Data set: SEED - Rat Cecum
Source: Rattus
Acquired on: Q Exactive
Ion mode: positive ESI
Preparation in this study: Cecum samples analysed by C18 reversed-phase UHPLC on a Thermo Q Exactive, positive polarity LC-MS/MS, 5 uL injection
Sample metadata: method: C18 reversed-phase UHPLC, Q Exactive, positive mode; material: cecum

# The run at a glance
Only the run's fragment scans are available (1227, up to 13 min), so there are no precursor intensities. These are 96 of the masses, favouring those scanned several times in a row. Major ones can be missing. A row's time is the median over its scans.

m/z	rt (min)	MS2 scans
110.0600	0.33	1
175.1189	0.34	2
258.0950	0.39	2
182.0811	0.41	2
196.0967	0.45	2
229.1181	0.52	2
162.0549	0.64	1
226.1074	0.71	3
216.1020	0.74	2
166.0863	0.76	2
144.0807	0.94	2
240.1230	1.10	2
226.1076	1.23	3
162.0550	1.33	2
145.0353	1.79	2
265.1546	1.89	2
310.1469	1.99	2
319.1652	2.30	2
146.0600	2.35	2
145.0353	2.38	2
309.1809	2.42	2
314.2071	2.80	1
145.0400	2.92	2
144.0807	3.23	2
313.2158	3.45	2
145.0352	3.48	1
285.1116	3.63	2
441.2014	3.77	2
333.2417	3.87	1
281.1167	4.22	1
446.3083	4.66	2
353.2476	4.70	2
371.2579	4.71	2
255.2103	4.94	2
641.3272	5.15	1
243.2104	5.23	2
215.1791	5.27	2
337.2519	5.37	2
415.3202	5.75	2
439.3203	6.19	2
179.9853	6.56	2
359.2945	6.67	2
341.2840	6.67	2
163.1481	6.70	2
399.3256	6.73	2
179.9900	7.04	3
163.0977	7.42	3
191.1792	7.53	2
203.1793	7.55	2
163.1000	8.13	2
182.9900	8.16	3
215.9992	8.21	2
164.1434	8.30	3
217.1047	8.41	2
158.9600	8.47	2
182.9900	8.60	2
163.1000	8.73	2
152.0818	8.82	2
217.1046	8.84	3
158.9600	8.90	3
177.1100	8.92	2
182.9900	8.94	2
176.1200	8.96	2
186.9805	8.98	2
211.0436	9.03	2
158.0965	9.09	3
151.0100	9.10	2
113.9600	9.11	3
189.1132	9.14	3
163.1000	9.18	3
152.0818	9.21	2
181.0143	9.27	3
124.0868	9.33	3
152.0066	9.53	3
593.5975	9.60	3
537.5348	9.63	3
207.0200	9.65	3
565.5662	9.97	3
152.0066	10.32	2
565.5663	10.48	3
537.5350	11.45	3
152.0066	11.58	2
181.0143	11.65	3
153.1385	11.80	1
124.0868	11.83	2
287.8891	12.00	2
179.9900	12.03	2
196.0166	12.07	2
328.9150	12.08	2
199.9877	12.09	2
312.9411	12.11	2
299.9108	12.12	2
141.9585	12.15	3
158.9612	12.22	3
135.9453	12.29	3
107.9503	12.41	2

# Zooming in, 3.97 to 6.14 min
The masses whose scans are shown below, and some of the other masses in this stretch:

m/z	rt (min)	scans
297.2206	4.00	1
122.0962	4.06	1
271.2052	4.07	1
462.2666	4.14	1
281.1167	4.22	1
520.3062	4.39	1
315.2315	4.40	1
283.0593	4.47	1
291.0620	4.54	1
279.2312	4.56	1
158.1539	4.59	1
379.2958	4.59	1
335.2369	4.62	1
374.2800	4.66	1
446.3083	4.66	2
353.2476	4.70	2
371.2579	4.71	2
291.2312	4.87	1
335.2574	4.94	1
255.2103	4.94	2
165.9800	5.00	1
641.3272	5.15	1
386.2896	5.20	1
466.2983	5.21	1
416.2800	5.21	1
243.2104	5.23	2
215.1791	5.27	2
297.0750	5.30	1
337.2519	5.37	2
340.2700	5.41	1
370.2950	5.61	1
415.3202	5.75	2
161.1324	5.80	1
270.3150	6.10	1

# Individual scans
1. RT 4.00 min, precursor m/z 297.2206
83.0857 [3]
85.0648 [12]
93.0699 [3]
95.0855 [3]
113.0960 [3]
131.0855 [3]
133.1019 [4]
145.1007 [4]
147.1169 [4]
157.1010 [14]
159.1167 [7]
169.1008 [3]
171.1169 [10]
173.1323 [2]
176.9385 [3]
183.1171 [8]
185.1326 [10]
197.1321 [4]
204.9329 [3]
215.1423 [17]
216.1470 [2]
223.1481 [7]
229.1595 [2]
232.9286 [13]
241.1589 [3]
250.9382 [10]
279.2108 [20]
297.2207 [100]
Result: Tentative composition C21H29O+. A better scan would help confirm this.
Fragment ions:
- 83.0857 = C6H11+
- 85.0648 = C5H9O+
- 93.0699 = C7H9+
- 95.0855 = C7H11+
- 113.0960 = C7H13O+
- 131.0855 = C10H11+
- 133.1019 = C10H13+
- 145.1007 = C11H13+
- 147.1169 = C11H15+
- 157.1010 = C12H13+
- 159.1167 = C12H15+
- 169.1008 = C13H13+
- 171.1169 = C13H15+
- 173.1323 = C13H17+
- 183.1171 = C14H15+
- 185.1326 = C14H17+
- 197.1321 = C15H17+
- 215.1423 = C15H19O+ loss of C6H10
- 223.1481 = C17H19+ loss of C4H10O
- 229.1595 = C16H21O+ loss of C5H8
- 241.1589 = C17H21O+ loss of C4H8
- 279.2108 = C21H27+ loss of H2O
- 297.2207 = precursor

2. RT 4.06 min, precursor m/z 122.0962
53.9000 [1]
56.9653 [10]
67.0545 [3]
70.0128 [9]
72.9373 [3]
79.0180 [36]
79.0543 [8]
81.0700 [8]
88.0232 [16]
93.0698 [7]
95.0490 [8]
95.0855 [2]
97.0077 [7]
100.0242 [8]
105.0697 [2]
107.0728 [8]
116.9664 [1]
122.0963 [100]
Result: Likely formula C8H11N ([M+H]+, ion C8H12N+).

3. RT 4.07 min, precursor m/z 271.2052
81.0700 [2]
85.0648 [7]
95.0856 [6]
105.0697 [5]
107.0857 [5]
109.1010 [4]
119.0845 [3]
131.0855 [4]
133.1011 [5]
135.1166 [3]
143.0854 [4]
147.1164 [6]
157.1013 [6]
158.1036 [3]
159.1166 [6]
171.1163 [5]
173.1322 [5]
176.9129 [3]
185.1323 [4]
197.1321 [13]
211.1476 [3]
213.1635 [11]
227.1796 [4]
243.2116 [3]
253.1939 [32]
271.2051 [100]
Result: The ion is C19H27O+.
Fragment ions:
- 81.0700 = C6H9+
- 85.0648 = C5H9O+
- 95.0856 = C7H11+
- 105.0697 = C8H9+
- 107.0857 = C8H11+
- 109.1010 = C8H13+
- 119.0845 = C9H11+
- 131.0855 = C10H11+
- 133.1011 = C10H13+
- 135.1166 = C10H15+
- 143.0854 = C11H11+
- 147.1164 = C11H15+
- 157.1013 = C12H13+
- 159.1166 = C12H15+
- 171.1163 = C13H15+
- 173.1322 = C13H17+ loss of C6H10O
- 185.1323 = C14H17+ loss of C5H10O
- 197.1321 = C15H17+ loss of C4H10O
- 211.1476 = C16H19+ loss of C3H8O
- 213.1635 = C16H21+ loss of C3H6O
- 227.1796 = C17H23+ loss of C2H4O
- 271.2051 = precursor

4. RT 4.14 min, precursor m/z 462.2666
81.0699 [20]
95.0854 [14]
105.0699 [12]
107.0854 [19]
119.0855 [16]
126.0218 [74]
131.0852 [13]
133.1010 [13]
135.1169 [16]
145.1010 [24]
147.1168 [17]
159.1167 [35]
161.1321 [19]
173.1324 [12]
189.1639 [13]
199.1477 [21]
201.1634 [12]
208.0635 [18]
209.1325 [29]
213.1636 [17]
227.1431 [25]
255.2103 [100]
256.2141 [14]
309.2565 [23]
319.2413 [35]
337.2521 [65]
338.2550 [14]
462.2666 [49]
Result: Tentative composition C26H40NO4S+.
Fragment ions:
- 81.0699 = C6H9+
- 95.0854 = C7H11+
- 105.0699 = C8H9+
- 107.0854 = C8H11+
- 119.0855 = C9H11+
- 126.0218 = C2H8NO3S+
- 131.0852 = C10H11+
- 133.1010 = C10H13+
- 135.1169 = C10H15+
- 145.1010 = C11H13+
- 147.1168 = C11H15+
- 159.1167 = C12H15+
- 161.1321 = C12H17+
- 173.1324 = C13H17+
- 189.1639 = C14H21+
- 199.1477 = C15H19+
- 201.1634 = C15H21+
- 208.0635 = C7H14NO4S+
- 209.1325 = C16H17+
- 213.1636 = C16H21+
- 227.1431 = C16H19O+
- 255.2103 = C19H27+
- 309.2565 = C23H33+
- 319.2413 = C24H31+
- 337.2521 = C24H33O+
- 462.2666 = precursor

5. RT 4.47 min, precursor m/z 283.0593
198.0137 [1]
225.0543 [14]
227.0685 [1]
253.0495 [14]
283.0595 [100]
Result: [M+H]+ of C16H10O5; probably Pseudobaptigenin, O=c1c(-c2ccc3c(c2)OCO3)coc2cc(O)ccc12 or a near isomer. Likely class: Isoflavonoids.
Fragment ions:
- 225.0543 = C14H9O3+ loss of C2H2O2
- 253.0495 = C15H9O4+ loss of CH2O
- 283.0595 = precursor
Ranked candidates for C16H10O5 [M+H]+:
- Pseudobaptigenin, O=c1c(-c2ccc3c(c2)OCO3)coc2cc(O)ccc12: 38%
- 7-(4-hydroxyphenyl)-2H,8H-[1,3]dioxolo[4,5-g]chromen-8-one, O=c1c(-c2ccc(O)cc2)coc2cc3c(cc12)OCO3: 5%
- O=c1c(-c2ccc3c(c2)OCO3)coc2ccc(O)cc12 (in silico): 3%
- none of these: 54%

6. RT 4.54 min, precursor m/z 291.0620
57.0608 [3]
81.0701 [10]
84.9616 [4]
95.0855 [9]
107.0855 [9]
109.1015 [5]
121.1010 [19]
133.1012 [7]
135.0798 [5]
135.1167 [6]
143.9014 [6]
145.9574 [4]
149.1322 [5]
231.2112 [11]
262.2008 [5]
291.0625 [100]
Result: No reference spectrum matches. No confident formula. By mass alone: 135.1167 C10H15+, 133.1012 C10H13+, 121.1010 C9H13+, 109.1015 C8H13+, 107.0855 C8H11+, 95.0855 C7H11+, 81.0701 C6H9+.

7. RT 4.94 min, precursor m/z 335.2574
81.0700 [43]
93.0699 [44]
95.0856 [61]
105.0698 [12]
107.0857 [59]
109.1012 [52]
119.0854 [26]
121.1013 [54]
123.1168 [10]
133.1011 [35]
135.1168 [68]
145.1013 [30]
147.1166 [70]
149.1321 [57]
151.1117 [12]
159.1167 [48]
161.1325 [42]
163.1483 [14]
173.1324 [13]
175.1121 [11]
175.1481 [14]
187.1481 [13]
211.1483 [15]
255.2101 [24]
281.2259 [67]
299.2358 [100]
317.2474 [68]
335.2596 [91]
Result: Level 3: C21H34O3 | [M+H]+ | 11-Keto-pregnanediol or isomer | CC(O)C1CCC2C3CCC4CC(O)CCC4(C)C3C(=O)CC12C.
Fragment ions:
- 95.0856 = C7H11+
- 105.0698 = C8H9+
- 107.0857 = C8H11+
- 109.1012 = C8H13+
- 119.0854 = C9H11+
- 121.1013 = C9H13+
- 123.1168 = C9H15+
- 133.1011 = C10H13+
- 135.1168 = C10H15+
- 145.1013 = C11H13+
- 147.1166 = C11H15+
- 149.1321 = C11H17+
- 159.1167 = C12H15+
- 161.1325 = C12H17+
- 173.1324 = C13H17+
- 175.1481 = C13H19+
- 187.1481 = C14H19+
- 255.2101 = C19H27+
- 281.2259 = C21H29+ loss of 3 H2O
- 299.2358 = C21H31O+ loss of 2 H2O
- 317.2474 = C21H33O2+ loss of H2O
- 335.2596 = precursor

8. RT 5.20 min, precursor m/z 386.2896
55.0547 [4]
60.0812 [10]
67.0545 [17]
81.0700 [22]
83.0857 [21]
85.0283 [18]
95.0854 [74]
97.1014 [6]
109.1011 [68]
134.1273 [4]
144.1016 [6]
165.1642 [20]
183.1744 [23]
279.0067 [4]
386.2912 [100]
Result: The ion is C21H40NO5+.
Fragment ions:
- 55.0547 = C4H7+
- 60.0812 = C3H10N+
- 67.0545 = C5H7+
- 81.0700 = C6H9+
- 83.0857 = C6H11+
- 85.0283 = C4H5O2+
- 95.0854 = C7H11+
- 97.1014 = C7H13+
- 109.1011 = C8H13+
- 144.1016 = C7H14NO2+
- 165.1642 = C12H21+
- 183.1744 = C12H23O+
- 386.2912 = precursor

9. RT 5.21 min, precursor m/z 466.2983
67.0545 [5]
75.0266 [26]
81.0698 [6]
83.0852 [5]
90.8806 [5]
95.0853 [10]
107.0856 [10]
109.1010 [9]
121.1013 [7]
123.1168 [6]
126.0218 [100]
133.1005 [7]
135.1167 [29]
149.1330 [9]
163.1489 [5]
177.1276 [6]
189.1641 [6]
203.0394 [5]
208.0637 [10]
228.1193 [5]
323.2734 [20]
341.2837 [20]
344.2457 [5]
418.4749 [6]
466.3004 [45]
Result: The ion is C26H44NO4S+.
Fragment ions:
- 67.0545 = C5H7+
- 75.0266 = C3H7S+
- 81.0698 = C6H9+
- 83.0852 = C6H11+
- 95.0853 = C7H11+
- 107.0856 = C8H11+
- 109.1010 = C8H13+
- 121.1013 = C9H13+
- 123.1168 = C9H15+
- 126.0218 = C2H8NO3S+
- 133.1005 = C10H13+
- 135.1167 = C10H15+
- 149.1330 = C11H17+
- 163.1489 = C12H19+
- 177.1276 = C12H17O+
- 189.1641 = C14H21+
- 208.0637 = C7H14NO4S+
- 323.2734 = C24H35+
- 341.2837 = C24H37O+
- 466.3004 = precursor

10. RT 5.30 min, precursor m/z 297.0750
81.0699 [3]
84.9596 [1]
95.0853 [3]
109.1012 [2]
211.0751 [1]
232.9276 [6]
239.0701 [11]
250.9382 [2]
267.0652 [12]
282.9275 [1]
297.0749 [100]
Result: The ion is C17H13O5+.
Fragment ions:
- 211.0751 = C14H11O2+ loss of C3H2O3
- 239.0701 = C15H11O3+ loss of C2H2O2
- 267.0652 = C16H11O4+ loss of CH2O
- 297.0749 = precursor
Ranked candidates for C17H12O5 [M+H]+:
- Anhydropisatin, COc1ccc2c(c1)OCc1c-2oc2cc3c(cc12)OCO3: 17%
- Pseudobaptigenin methyl ether, COc1ccc2c(=O)c(-c3ccc4c(c3)OCO4)coc2c1: 6%
- 3-(1,3-benzodioxol-5-yl)-8-methoxychromen-2-one, COc1cccc2cc(-c3ccc4c(c3)OCO4)c(=O)oc12: 4%
- none of these: 73%

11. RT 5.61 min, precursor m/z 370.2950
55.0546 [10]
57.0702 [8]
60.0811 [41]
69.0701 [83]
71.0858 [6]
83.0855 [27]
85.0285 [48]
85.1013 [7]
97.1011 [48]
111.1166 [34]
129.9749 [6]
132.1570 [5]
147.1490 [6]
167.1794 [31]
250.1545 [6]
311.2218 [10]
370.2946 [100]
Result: Level 3: CAR 14:1 | C21H39NO4 | [M+H]+. The chain is known only by its carbons and double bonds.
Fragment ions:
- 55.0546 = C4H7+
- 57.0702 = C4H9+
- 60.0811 = C3H10N+
- 69.0701 = C5H9+
- 71.0858 = C5H11+
- 83.0855 = C6H11+
- 85.0285 = C4H5O2+
- 85.1013 = C6H13+
- 97.1011 = C7H13+
- 111.1166 = C8H15+
- 167.1794 = C12H23+
- 311.2218 = C18H31O4+ loss of C3H9N
- 370.2946 = precursor

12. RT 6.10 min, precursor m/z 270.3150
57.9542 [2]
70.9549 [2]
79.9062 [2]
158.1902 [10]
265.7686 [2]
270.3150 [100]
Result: The ion is C18H40N+. Likely class: Organonitrogen compounds.
Fragment ions:
- 158.1902 = C10H24N+
- 270.3150 = precursor

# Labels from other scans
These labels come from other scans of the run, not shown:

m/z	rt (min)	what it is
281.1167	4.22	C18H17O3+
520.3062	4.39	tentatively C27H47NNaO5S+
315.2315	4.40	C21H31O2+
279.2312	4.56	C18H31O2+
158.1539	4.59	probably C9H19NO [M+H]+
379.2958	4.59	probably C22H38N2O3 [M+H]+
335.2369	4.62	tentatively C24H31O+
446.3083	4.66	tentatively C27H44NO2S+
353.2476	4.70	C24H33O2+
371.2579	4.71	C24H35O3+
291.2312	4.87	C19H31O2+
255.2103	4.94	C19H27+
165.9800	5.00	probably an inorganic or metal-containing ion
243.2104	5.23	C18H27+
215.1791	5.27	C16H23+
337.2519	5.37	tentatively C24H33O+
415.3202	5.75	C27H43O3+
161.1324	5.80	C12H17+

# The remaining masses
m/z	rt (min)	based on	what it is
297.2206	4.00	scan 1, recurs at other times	tentatively C21H29O+ (perhaps background, or a peak's tail)
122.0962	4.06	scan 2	probably C8H11N [M+H]+
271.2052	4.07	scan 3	C19H27O+
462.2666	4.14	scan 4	tentatively C26H40NO4S+
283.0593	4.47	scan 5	likely Pseudobaptigenin or an isomer, C16H10O5 [M+H]+
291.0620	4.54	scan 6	unlabelled
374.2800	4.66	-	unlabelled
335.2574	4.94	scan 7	tentatively 11-Keto-pregnanediol or an isomer, C21H34O3 [M+H]+
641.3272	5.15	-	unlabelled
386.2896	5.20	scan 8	C21H40NO5+
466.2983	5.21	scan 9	C26H44NO4S+
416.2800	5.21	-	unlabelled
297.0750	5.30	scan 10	C17H13O5+
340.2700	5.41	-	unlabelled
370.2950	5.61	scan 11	CAR 14:1, C21H39NO4 [M+H]+
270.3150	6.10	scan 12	C18H40N+